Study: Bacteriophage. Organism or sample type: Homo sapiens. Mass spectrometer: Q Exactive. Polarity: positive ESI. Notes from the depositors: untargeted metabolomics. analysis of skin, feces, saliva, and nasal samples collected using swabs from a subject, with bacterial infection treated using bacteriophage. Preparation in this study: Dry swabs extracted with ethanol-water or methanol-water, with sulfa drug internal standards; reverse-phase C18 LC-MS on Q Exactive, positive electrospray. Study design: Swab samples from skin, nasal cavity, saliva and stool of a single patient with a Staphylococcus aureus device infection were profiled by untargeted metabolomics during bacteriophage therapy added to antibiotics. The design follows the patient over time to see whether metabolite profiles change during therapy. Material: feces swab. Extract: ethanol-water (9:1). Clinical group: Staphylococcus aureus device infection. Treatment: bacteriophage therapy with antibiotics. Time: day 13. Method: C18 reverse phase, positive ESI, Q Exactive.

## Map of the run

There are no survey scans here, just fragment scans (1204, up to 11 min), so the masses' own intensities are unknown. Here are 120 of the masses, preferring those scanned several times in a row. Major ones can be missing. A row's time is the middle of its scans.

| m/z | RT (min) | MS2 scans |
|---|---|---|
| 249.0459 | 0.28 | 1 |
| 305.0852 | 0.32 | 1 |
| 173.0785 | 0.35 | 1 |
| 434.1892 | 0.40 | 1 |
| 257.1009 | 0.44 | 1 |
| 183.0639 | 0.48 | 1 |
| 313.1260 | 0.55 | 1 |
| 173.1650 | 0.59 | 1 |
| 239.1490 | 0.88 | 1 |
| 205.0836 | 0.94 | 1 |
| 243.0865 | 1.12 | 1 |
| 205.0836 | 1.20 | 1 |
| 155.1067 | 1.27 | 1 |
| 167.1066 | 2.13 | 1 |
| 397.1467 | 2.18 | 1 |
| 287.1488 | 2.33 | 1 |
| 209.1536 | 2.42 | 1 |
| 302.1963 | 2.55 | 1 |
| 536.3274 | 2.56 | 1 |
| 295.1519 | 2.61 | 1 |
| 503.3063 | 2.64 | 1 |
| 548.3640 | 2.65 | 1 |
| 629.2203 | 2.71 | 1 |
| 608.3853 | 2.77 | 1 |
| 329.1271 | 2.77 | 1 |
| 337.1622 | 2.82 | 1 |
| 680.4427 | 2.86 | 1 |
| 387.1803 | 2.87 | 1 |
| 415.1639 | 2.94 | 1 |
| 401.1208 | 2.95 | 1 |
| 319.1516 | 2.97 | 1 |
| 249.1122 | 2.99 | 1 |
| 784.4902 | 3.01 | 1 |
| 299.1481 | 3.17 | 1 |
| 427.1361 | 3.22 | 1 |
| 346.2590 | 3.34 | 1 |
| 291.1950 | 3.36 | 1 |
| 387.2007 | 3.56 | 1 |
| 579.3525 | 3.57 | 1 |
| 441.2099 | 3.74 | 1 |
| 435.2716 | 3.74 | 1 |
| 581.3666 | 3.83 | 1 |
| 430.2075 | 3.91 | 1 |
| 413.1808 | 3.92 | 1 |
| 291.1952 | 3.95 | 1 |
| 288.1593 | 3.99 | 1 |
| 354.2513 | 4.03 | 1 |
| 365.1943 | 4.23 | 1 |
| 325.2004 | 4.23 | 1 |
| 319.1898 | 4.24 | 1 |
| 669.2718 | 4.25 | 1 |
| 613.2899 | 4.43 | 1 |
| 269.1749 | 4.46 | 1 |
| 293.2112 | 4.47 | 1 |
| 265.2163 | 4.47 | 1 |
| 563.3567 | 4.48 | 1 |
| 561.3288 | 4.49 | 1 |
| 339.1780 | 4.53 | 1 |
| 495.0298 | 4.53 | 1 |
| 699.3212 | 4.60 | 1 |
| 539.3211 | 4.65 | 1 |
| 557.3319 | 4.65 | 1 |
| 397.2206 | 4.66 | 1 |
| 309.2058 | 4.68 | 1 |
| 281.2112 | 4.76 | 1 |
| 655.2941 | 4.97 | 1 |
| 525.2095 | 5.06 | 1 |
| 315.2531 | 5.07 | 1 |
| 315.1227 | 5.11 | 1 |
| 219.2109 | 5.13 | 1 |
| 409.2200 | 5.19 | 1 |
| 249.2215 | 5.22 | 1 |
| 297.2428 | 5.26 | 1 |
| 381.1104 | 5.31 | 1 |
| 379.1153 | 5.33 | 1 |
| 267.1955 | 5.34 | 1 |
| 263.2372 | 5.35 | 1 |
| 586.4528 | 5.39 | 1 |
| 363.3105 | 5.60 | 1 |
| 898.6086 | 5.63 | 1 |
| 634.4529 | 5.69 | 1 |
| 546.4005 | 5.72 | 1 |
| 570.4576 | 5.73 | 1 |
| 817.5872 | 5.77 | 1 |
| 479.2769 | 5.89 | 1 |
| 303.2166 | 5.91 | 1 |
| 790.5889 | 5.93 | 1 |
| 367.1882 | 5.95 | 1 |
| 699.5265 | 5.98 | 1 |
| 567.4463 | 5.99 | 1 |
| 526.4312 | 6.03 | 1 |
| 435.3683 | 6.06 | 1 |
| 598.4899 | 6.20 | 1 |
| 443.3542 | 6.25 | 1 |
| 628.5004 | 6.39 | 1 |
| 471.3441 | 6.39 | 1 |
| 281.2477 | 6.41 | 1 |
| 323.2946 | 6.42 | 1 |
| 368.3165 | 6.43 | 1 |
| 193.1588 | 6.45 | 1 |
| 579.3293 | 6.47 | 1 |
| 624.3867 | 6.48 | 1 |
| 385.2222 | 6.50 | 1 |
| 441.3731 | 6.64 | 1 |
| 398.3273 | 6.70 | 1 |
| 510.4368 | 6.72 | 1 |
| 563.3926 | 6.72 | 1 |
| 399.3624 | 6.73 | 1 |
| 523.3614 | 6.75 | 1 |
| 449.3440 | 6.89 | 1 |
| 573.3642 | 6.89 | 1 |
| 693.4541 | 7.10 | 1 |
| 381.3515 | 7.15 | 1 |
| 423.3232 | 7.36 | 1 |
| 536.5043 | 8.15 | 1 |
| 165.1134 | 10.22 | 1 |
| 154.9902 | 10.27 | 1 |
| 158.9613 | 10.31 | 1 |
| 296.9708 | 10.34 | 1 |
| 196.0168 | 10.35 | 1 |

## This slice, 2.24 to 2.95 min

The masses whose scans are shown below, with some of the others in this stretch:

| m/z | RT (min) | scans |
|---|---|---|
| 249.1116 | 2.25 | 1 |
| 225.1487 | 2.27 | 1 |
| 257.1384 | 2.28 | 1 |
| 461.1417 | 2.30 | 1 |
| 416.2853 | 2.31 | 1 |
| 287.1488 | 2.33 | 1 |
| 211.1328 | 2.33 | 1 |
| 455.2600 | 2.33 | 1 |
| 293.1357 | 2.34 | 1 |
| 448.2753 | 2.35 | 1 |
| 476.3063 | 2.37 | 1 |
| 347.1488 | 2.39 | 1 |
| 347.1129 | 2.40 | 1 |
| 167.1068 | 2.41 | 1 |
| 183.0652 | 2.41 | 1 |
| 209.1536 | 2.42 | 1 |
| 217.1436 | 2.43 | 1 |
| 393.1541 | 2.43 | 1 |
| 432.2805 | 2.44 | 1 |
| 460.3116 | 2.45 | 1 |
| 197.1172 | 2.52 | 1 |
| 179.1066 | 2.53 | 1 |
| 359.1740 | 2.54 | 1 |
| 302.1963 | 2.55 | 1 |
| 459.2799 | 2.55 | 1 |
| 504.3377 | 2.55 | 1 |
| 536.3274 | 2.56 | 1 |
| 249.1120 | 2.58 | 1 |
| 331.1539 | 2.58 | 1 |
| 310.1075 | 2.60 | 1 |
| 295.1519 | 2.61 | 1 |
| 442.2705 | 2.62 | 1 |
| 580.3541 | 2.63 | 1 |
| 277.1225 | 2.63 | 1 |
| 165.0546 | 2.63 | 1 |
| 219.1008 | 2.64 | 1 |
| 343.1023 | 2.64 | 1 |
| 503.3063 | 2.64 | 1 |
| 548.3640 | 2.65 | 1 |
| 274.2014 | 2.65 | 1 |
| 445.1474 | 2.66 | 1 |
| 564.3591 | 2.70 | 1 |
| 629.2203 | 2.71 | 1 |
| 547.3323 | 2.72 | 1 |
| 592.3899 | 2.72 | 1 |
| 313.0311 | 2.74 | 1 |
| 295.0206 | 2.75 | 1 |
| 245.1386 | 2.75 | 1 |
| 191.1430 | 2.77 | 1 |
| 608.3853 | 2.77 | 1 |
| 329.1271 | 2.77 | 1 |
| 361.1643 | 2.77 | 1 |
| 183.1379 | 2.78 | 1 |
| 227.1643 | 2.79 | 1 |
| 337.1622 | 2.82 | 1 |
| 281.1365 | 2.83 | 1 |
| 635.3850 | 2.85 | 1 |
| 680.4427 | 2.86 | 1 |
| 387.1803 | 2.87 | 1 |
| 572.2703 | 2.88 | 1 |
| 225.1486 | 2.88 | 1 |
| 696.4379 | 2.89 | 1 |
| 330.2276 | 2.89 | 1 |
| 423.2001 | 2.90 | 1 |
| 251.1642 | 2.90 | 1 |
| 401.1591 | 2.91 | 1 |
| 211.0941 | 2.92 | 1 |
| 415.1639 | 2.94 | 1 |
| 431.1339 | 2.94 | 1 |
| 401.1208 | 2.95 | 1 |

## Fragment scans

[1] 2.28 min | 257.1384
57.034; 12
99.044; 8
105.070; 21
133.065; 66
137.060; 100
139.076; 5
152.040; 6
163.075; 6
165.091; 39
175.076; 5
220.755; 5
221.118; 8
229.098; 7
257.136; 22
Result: Tentatively 2-[4-(3-Hydroxypropyl)-2-methoxyphenoxy]-1,3-propanediol, COc1cc(CCCO)ccc1OC(CO)CO (C13H20O5, [M+H]+).
Fragment ions: m/z 57.034 C3H5O+; m/z 99.044 C5H7O2+; m/z 105.070 C8H9+; m/z 133.065 C9H9O+; m/z 137.060 C8H9O2+; m/z 139.076 C8H11O2+; m/z 163.075 C10H11O2+; m/z 165.091 C10H13O2+ (loss of C3H8O3); m/z 175.076 C11H11O2+; m/z 221.118 C13H17O3+ (loss of 2 H2O); m/z 257.136 C13H21O5+ precursor
Candidates for C13H20O5 [M+H]+, with the chance of each: 2-[4-(3-Hydroxypropyl)-2-methoxyphenoxy]-1,3-propanediol, COc1cc(CCCO)ccc1OC(CO)CO, p=0.64; none of these, p=0.36

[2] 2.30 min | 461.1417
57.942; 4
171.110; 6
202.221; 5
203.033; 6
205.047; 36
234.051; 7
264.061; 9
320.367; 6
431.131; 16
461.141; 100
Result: C21H26NaO10+; most likely C21H26O10 as [M+Na]+. No structure assigned.
Fragment ions: m/z 205.047 C9H10NaO4+; m/z 234.051 C10H11NaO5+•; m/z 264.061 C11H13NaO6+•; m/z 431.131 C20H24NaO9+ (loss of CH2O); m/z 461.141 C21H26NaO10+ precursor

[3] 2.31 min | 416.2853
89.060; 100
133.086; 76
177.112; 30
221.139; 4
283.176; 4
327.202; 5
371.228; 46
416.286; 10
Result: C18H42NO9+; most likely C18H38O9 as [M+NH4]+. No structure assigned.
Fragment ions: m/z 89.060 C4H9O2+; m/z 133.086 C6H13O3+; m/z 177.112 C8H17O4+; m/z 221.139 C10H21O5+; m/z 283.176 C12H27O7+; m/z 327.202 C14H31O8+ (loss of C4H11NO); m/z 371.228 C16H35O9+ (loss of C2H7N); m/z 416.286 C18H42NO9+ precursor
Candidates for C18H38O9 [M+NH4]+, with the chance of each: 3,6,9,12,15,18,21,24-octaoxahexacosan-1-ol, CCOCCOCCOCCOCCOCCOCCOCCOCCO, p=0.41; none of these, p=0.59

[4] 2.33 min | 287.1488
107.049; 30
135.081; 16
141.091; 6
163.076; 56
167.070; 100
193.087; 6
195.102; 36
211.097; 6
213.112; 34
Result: Tentatively COc1cc(CCCO)cc(OC)c1OC(CO)CO (C14H22O6, [M+H]+).
Fragment ions: m/z 107.049 C7H7O+; m/z 135.081 C9H11O+; m/z 141.091 C8H13O2+; m/z 167.070 C9H11O3+; m/z 193.087 C11H13O3+; m/z 195.102 C11H15O3+ (loss of C3H8O3); m/z 211.097 C11H15O4+ (loss of C3H8O2); m/z 213.112 C11H17O4+ (loss of C3H6O2)
Candidates for C14H22O6 [M+H]+, with the chance of each: COc1cc(CCCO)cc(OC)c1OC(CO)CO, p=0.68; none of these, p=0.32

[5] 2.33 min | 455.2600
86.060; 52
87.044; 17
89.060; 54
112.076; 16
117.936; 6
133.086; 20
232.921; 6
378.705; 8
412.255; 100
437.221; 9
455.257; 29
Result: Precursor loses HNCO to 412.255. Low-mass fragments fit 133.086 C6H13O3+, 112.076 C6H10NO+, 89.060 C4H9O2+, 87.044 C4H7O2+, 86.060 C4H8NO+. Commonly read as 133.086 (polyethylene glycol unit), 89.060 (polyethylene glycol unit), though other structures fit. Formula candidates: C19H39N2O10+, score 0.39. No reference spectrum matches.

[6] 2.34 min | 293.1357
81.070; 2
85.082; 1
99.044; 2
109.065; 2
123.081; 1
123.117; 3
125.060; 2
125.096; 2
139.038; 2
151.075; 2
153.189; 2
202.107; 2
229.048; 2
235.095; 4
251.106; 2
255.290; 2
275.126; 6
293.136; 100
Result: C14H22NaO5+; most likely C14H22O5 as [M+Na]+. No structure assigned. This scan alone may not settle the call.
Fragment ions: m/z 81.070 C6H9+; m/z 99.044 C5H7O2+; m/z 109.065 C7H9O+; m/z 123.081 C8H11O+; m/z 123.117 C9H15+; m/z 125.060 C7H9O2+; m/z 125.096 C8H13O+; m/z 139.038 C7H7O3+; m/z 151.075 C9H11O2+; m/z 235.095 C11H16NaO4+ (loss of C3H6O); m/z 275.126 C14H20NaO4+ (loss of H2O); m/z 293.136 C14H22NaO5+ precursor

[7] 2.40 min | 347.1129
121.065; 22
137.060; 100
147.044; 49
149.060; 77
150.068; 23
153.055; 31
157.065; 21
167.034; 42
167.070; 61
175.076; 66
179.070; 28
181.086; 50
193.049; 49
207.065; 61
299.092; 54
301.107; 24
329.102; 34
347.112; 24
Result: The ion is C18H19O7+.
Fragment ions: m/z 121.065 C8H9O+; m/z 137.060 C8H9O2+; m/z 147.044 C9H7O2+; m/z 149.060 C9H9O2+; m/z 150.068 C9H10O2+•; m/z 153.055 C8H9O3+; m/z 157.065 C11H9O+; m/z 167.034 C8H7O4+; m/z 167.070 C9H11O3+; m/z 175.076 C11H11O2+; m/z 179.070 C10H11O3+; m/z 181.086 C10H13O3+; m/z 193.049 C10H9O4+; m/z 207.065 C11H11O4+; m/z 299.092 C17H15O5+ (loss of CH4O2); m/z 301.107 C17H17O5+ (loss of CH2O2); m/z 329.102 C18H17O6+ (loss of H2O); m/z 347.112 C18H19O7+ precursor
Candidates for C18H20O8 [M+H-H2O]+, with the chance of each: guaiacylglycerol-beta-vanillic acid ether, COc1cc(C(O)C(CO)Oc2ccc(C(=O)O)cc2OC)ccc1O, p=0.10; none of these, p=0.90

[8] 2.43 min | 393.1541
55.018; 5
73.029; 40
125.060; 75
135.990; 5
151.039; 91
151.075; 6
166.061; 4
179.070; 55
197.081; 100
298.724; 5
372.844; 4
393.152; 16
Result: The ion is C20H25O8+. Likely class: Organooxygen compounds.
Fragment ions: m/z 55.018 C3H3O+; m/z 73.029 C3H5O2+; m/z 125.060 C7H9O2+; m/z 151.039 C8H7O3+; m/z 151.075 C9H11O2+; m/z 179.070 C10H11O3+; m/z 197.081 C10H13O4+; m/z 393.152 C20H25O8+ precursor

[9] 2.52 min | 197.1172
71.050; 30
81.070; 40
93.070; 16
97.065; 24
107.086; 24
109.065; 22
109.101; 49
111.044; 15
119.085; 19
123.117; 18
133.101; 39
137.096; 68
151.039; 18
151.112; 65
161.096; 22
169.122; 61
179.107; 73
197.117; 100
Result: The ion is C11H17O3+.
Fragment ions: m/z 71.050 C4H7O+; m/z 81.070 C6H9+; m/z 93.070 C7H9+; m/z 97.065 C6H9O+; m/z 107.086 C8H11+ (loss of C3H6O3); m/z 109.065 C7H9O+ (loss of C4H8O2); m/z 109.101 C8H13+ (loss of C3H4O3); m/z 111.044 C6H7O2+ (loss of C5H10O); m/z 119.085 C9H11+ (loss of C2H6O3); m/z 123.117 C9H15+ (loss of C2H2O3); m/z 133.101 C10H13+ (loss of CH2O2 + H2O); m/z 137.096 C9H13O+ (loss of C2H4O2); m/z 151.112 C10H15O+ (loss of CH2O2); m/z 161.096 C11H13O+ (loss of 2 H2O); m/z 169.122 C10H17O2+ (loss of CO); m/z 179.107 C11H15O2+ (loss of H2O); m/z 197.117 C11H17O3+ precursor

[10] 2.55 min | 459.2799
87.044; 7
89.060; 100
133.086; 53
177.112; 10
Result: The ion is C20H43O11+. Likely class: Organooxygen compounds.
Fragment ions: m/z 87.044 C4H7O2+; m/z 89.060 C4H9O2+; m/z 133.086 C6H13O3+; m/z 177.112 C8H17O4+

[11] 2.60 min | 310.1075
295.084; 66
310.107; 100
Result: Best ion formula, uncertain: C18H16NO4+.
Fragment ions: m/z 295.084 C17H13NO4+•; m/z 310.107 C18H16NO4+ precursor

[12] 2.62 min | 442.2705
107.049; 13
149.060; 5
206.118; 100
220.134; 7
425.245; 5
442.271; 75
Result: C25H36N3O4+; most likely C25H35N3O4 as [M+H]+. No structure assigned.
Fragment ions: m/z 107.049 C7H7O+; m/z 149.060 C9H9O2+; m/z 206.118 C12H16NO2+; m/z 425.245 C25H33N2O4+ (loss of NH3); m/z 442.271 C25H36N3O4+ precursor
Candidates for C25H35N3O4 [M+H]+, with the chance of each: O=C(CCc1ccccc1O)NCCCCNCCCNC(=O)CCc1ccccc1O (in silico), p=0.14; none of these, p=0.86

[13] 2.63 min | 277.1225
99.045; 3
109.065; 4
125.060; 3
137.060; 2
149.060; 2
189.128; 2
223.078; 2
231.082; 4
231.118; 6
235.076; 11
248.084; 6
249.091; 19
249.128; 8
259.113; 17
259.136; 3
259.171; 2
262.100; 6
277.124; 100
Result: Precursor loses H2O to 259.113, CO to 249.128, C2H4 to 249.091, C3H6 to 235.076. Formula candidates: C19H17O2+, score 0.96. If C19H17O2+: fragments: 259.113 C19H15O+, 249.128 C18H17O+, 249.091 C17H13O2+, 235.076 C16H11O2+, 149.060 C9H9O2+, 137.060 C8H9O2+, 125.060 C7H9O2+, 109.065 C7H9O+, 99.045 C5H7O2+. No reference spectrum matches.

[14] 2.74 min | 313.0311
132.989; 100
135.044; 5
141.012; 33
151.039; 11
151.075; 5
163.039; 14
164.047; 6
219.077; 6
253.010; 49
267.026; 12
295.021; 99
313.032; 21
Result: C12H13N2O4S2+; most likely C12H12N2O4S2 as [M+H]+. No structure assigned.
Fragment ions: m/z 132.989 C3H5N2S2+; m/z 135.044 C8H7O2+; m/z 141.012 C5H5N2OS+; m/z 151.039 C8H7O3+; m/z 151.075 C9H11O2+; m/z 163.039 C9H7O3+; m/z 219.077 C11H11N2O3+ (loss of CH2OS2); m/z 253.010 C10H9N2O2S2+ (loss of C2H4O2); m/z 267.026 C11H11N2O2S2+ (loss of CH2O2); m/z 295.021 C12H11N2O3S2+ (loss of H2O); m/z 313.032 C12H13N2O4S2+ precursor

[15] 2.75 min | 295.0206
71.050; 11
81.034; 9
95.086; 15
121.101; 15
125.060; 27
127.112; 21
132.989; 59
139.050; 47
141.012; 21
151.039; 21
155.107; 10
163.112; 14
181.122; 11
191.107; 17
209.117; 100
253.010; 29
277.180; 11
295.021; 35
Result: Comes out with scan 14, and together they fit one molecule, C12H12N2O4S2, as [M+H]+ there and [M+H-H2O]+ here. That would make the ion C12H11N2O3S2+.

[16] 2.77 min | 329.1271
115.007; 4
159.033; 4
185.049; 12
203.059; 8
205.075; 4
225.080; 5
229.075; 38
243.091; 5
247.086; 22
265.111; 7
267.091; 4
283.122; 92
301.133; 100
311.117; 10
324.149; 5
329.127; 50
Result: Likely metal adduct ion.

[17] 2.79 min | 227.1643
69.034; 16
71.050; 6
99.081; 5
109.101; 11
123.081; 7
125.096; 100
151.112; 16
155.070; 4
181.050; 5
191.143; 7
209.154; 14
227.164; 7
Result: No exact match. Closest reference: 10-Hydroxydecanoic acid, O=C(O)CCCCCCCCCO ([M+H-H2O]+ 171.1380), shifted by +56.0262 (+C3H4O). Ion formula C13H23O3+. The link is tentative.
Fragment ions: m/z 69.034 C4H5O+; m/z 71.050 C4H7O+; m/z 99.081 C6H11O+; m/z 109.101 C8H13+; m/z 123.081 C8H11O+; m/z 125.096 C8H13O+; m/z 151.112 C10H15O+ (loss of C3H8O2); m/z 191.143 C13H19O+ (loss of 2 H2O); m/z 209.154 C13H21O2+ (loss of H2O); m/z 227.164 C13H23O3+ precursor

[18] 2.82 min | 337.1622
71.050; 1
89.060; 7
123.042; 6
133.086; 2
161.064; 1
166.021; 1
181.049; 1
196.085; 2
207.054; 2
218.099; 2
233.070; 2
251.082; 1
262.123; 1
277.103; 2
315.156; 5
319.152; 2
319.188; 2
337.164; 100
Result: Best ion formula, uncertain: C16H26NaO6+.

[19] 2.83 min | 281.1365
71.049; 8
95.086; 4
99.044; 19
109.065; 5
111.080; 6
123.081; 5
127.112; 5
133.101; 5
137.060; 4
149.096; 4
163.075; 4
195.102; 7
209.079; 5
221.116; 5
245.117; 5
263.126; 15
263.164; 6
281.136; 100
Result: Precursor loses H2O to 263.126, C2H4O2 to 221.116. Low-mass fragments fit 133.101 C10H13+, 127.112 C8H15O+, 123.081 C8H11O+, 111.080 C7H11O+, 109.065 C7H9O+, 99.044 C5H7O2+, 95.086 C7H11+, 71.049 C4H7O+. Formula candidates: C13H22NaO5+, score 0.25. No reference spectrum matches.

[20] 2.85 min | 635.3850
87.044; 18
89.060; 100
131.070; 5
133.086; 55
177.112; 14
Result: [M+H]+ of C28H58O15, probably HO-PEG14-OH, OCCOCCOCCOCCOCCOCCOCCOCCOCCOCCOCCOCCOCCOCCO.
Fragment ions: m/z 87.044 C4H7O2+; m/z 89.060 C4H9O2+ (piece *CCOCCO); m/z 131.070 C6H11O3+; m/z 133.086 C6H13O3+ (piece *CCOCCOCCO); m/z 177.112 C8H17O4+ (piece *CCOCCOCCOCCO)
Candidates for C28H58O15 [M+H]+, with the chance of each: HO-PEG14-OH, OCCOCCOCCOCCOCCOCCOCCOCCOCCOCCOCCOCCOCCOCCO, p=0.83; none of these, p=0.17

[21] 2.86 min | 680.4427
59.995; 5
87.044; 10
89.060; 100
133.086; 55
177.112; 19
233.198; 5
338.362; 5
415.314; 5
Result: C30H66NO15+; most likely C30H62O15 as [M+NH4]+. No structure assigned.
Fragment ions: m/z 87.044 C4H7O2+; m/z 89.060 C4H9O2+; m/z 133.086 C6H13O3+; m/z 177.112 C8H17O4+
Candidates for C30H62O15 [M+NH4]+, with the chance of each: CCOCCOCCOCCOCCOCCOCCOCCOCCOCCOCCOCCOCCOCCOCCO, p=0.43; OCCOCCOCCOCCOCCOCCOCCCCOCCOCCOCCOCCOCCOCCOCCO, p=0.17; none of these, p=0.40

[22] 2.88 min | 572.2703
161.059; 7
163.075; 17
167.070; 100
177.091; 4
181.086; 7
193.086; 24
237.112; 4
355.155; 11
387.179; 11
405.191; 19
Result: [M+NH4]+ of C27H38O12; a weak lead is Ssioriside, COc1cc(CC(CO)C(COC2OCC(O)C(O)C2O)Cc2cc(OC)c(O)c(OC)c2)cc(OC)c1O or something close to it.
Fragment ions: m/z 161.059 C10H9O2+; m/z 163.075 C10H11O2+; m/z 167.070 C9H11O3+; m/z 177.091 C11H13O2+; m/z 181.086 C10H13O3+; m/z 193.086 C11H13O3+; m/z 237.112 C13H17O4+; m/z 405.191 C22H29O7+

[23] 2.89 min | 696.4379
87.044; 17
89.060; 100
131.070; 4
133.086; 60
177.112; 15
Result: [M+NH4]+ of C30H62O16, probably HO-PEG15-OH, OCCOCCOCCOCCOCCOCCOCCOCCOCCOCCOCCOCCOCCOCCOCCO.
Fragment ions: m/z 87.044 C4H7O2+; m/z 89.060 C4H9O2+ (piece *CCOCCO); m/z 131.070 C6H11O3+; m/z 133.086 C6H13O3+ (piece *CCOCCOCCO); m/z 177.112 C8H17O4+ (piece *CCOCCOCCOCCO)
Candidates for C30H62O16 [M+NH4]+, with the chance of each: HO-PEG15-OH, OCCOCCOCCOCCOCCOCCOCCOCCOCCOCCOCCOCCOCCOCCOCCO, p=0.89; none of these, p=0.11

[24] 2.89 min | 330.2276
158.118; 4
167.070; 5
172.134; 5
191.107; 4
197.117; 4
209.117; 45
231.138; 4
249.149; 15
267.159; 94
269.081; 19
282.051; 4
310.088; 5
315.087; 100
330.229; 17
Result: The ion is C17H32NO5+. This scan alone may not settle the call.

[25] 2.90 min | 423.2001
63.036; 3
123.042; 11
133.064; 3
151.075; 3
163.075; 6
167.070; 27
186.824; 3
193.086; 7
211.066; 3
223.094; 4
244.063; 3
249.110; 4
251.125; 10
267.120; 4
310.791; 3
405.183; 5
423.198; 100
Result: Best ion formula, uncertain: C20H32NaO8+. This scan alone may not settle the call.
Fragment ions: m/z 123.042 C5H8NaO2+; m/z 133.064 C9H9O+; m/z 151.075 C9H11O2+; m/z 163.075 C10H11O2+; m/z 167.070 C9H11O3+; m/z 193.086 C11H13O3+; m/z 223.094 C10H16NaO4+; m/z 249.110 C12H18NaO4+; m/z 251.125 C12H20NaO4+; m/z 267.120 C12H20NaO5+; m/z 423.198 C20H32NaO8+ precursor

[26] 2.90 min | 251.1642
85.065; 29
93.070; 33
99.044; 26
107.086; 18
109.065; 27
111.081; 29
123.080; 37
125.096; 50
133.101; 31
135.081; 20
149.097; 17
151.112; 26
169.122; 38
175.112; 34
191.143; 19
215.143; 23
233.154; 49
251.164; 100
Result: C15H23O3+; most likely C15H22O3 as [M+H]+. No structure assigned.
Fragment ions: m/z 85.065 C5H9O+; m/z 93.070 C7H9+; m/z 99.044 C5H7O2+; m/z 107.086 C8H11+; m/z 109.065 C7H9O+; m/z 111.081 C7H11O+; m/z 123.080 C8H11O+; m/z 125.096 C8H13O+; m/z 133.101 C10H13+; m/z 135.081 C9H11O+; m/z 149.097 C10H13O+; m/z 151.112 C10H15O+; m/z 169.122 C10H17O2+ (loss of C5H6O); m/z 175.112 C12H15O+ (loss of C3H8O2); m/z 191.143 C13H19O+ (loss of C2H4O2); m/z 215.143 C15H19O+ (loss of 2 H2O); m/z 233.154 C15H21O2+ (loss of H2O); m/z 251.164 C15H23O3+ precursor

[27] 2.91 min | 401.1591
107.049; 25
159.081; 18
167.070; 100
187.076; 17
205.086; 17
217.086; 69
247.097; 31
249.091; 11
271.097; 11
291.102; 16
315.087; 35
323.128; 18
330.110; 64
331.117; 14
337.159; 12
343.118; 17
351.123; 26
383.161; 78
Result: [M+H-H2O]+ of C22H26O8, probably syringaresinol, COc1cc(C2OCC3C(c4cc(OC)c(O)c(OC)c4)OCC23)cc(OC)c1O.
Fragment ions: m/z 107.049 C7H7O+; m/z 159.081 C11H11O+; m/z 167.070 C9H11O3+; m/z 187.076 C12H11O2+; m/z 205.086 C12H13O3+; m/z 217.086 C13H13O3+; m/z 247.097 C14H15O4+; m/z 249.091 C17H13O2+; m/z 271.097 C16H15O4+; m/z 291.102 C19H15O3+; m/z 315.087 C17H15O6+ (loss of C5H10O); m/z 323.128 C20H19O4+ (loss of C2H6O3); m/z 330.110 C18H18O6+•; m/z 331.117 C18H19O6+ (loss of C4H6O); m/z 343.118 C19H19O6+ (loss of C3H6O); m/z 351.123 C21H19O5+
Candidates for C22H26O8 [M+H-H2O]+, with the chance of each: syringaresinol, COc1cc(C2OCC3C(c4cc(OC)c(O)c(OC)c4)OCC23)cc(OC)c1O, p=0.85; none of these, p=0.15

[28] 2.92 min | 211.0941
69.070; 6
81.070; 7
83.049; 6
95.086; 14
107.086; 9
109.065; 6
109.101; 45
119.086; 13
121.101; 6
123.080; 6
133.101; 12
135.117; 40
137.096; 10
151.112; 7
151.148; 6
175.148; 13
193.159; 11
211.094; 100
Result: C9H16NaO4+; most likely C9H16O4 as [M+Na]+. No structure assigned.
Fragment ions: m/z 69.070 C5H9+; m/z 81.070 C6H9+; m/z 83.049 C5H7O+; m/z 95.086 C7H11+; m/z 107.086 C8H11+; m/z 109.065 C7H9O+; m/z 109.101 C8H13+; m/z 119.086 C9H11+; m/z 123.080 C8H11O+; m/z 137.096 C9H13O+; m/z 211.094 C9H16NaO4+ precursor
Candidates for C9H16O4 [M+Na]+, with the chance of each: Azelaic acid, O=C(O)CCCCCCCC(=O)O, p=0.11; 4,6-dihydroxy-3,5,7-trimethyloxepan-2-one, CC1OC(=O)C(C)C(O)C(C)C1O, p=0.04; none of these, p=0.85

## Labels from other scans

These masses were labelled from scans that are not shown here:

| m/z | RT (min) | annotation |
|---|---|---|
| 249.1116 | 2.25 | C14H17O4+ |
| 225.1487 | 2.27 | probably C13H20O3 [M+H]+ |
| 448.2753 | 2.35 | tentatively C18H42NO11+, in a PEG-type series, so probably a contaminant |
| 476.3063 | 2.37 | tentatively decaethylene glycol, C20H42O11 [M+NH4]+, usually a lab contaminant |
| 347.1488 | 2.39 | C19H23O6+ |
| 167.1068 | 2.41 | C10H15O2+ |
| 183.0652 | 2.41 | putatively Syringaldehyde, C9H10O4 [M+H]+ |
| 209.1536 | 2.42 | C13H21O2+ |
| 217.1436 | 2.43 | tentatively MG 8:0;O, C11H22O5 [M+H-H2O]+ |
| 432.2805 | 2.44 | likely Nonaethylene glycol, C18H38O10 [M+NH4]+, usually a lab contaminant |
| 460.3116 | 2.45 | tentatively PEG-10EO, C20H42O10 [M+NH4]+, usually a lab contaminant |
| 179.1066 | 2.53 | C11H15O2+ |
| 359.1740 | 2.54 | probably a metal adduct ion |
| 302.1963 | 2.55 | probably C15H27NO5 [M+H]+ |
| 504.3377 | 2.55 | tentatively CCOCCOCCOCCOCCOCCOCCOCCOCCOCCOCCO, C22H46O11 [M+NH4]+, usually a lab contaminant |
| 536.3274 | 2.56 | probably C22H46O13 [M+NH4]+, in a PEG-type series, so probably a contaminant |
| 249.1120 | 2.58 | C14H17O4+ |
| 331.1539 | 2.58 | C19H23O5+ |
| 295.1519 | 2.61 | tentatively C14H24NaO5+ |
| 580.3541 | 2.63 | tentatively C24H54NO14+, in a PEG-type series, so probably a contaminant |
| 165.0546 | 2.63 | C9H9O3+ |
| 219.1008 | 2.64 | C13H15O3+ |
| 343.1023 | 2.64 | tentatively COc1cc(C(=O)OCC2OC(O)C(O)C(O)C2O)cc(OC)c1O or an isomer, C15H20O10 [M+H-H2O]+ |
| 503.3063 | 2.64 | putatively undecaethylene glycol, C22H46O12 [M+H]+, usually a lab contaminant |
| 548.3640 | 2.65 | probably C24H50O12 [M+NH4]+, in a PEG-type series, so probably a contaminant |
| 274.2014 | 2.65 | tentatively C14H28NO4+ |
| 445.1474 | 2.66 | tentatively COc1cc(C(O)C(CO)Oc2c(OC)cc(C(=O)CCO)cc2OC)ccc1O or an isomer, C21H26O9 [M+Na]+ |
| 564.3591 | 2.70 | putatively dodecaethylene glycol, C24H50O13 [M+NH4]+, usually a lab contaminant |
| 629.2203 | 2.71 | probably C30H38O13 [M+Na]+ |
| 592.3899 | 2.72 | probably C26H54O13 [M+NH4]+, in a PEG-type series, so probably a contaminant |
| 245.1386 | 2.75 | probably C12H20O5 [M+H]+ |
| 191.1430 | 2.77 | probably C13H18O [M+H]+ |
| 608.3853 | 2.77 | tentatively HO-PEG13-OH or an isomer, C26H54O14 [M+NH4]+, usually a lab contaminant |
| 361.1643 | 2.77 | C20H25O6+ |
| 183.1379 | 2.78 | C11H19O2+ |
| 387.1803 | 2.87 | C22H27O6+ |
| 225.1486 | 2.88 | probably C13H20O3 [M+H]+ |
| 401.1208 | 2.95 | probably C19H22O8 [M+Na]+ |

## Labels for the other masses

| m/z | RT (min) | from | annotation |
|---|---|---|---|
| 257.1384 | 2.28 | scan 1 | tentatively 2-[4-(3-Hydroxypropyl)-2-methoxyphenoxy]-1,3-propanediol, C13H20O5 [M+H]+ |
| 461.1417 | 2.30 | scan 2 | probably C21H26O10 [M+Na]+ |
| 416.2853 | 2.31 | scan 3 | probably C18H38O9 [M+NH4]+, in a PEG-type series, so probably a contaminant |
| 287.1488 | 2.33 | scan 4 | tentatively COc1cc(CCCO)cc(OC)c1OC(CO)CO, C14H22O6 [M+H]+ |
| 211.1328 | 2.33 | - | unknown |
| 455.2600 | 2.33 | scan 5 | unknown |
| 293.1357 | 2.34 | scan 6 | probably C14H22O5 [M+Na]+ |
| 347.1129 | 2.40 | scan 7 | C18H19O7+ |
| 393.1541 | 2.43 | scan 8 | C20H25O8+ |
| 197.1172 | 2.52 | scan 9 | C11H17O3+ |
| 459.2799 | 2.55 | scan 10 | C20H43O11+, in a PEG-type series, so probably a contaminant |
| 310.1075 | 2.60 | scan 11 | tentatively C18H16NO4+ |
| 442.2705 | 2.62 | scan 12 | probably C25H35N3O4 [M+H]+ |
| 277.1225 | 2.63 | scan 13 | unknown |
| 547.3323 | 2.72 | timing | probably [M+H]+ of the molecule that gives 564.3591 (putatively dodecaethylene glycol), usually a lab contaminant |
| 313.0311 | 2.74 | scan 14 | probably C12H12N2O4S2 [M+H]+ |
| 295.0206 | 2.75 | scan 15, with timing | probably [M+H-H2O]+ of the molecule that gives 313.0311 (C12H12N2O4S2) |
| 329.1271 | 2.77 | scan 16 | probably a metal adduct ion |
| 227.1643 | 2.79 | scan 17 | C13H23O3+ |
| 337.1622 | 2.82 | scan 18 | tentatively C16H26NaO6+ |
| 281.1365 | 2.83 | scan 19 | unknown |
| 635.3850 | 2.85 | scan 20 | likely HO-PEG14-OH, C28H58O15 [M+H]+, usually a lab contaminant |
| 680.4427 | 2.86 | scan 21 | probably C30H62O15 [M+NH4]+, in a PEG-type series, so probably a contaminant |
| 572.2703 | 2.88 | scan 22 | tentatively Ssioriside or an isomer, C27H38O12 [M+NH4]+ |
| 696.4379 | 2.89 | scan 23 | likely HO-PEG15-OH, C30H62O16 [M+NH4]+, usually a lab contaminant |
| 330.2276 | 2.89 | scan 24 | probably C17H32NO5+ |
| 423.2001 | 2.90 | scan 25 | tentatively C20H32NaO8+ |
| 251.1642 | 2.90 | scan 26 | probably C15H22O3 [M+H]+ |
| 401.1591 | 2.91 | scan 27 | likely syringaresinol, C22H26O8 [M+H-H2O]+ |
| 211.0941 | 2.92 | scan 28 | probably C9H16O4 [M+Na]+ |
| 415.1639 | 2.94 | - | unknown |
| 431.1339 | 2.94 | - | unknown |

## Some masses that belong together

- At 2.70 min, 2 masses probably come from one molecule, putatively dodecaethylene glycol (C24H50O13), usually a lab contaminant: 564.3591 [M+NH4]+ and 547.3323 [M+H]+.
- At 2.74 min, 2 masses probably come from one molecule, C12H12N2O4S2: 313.0311 [M+H]+ and 295.0206 [M+H-H2O]+.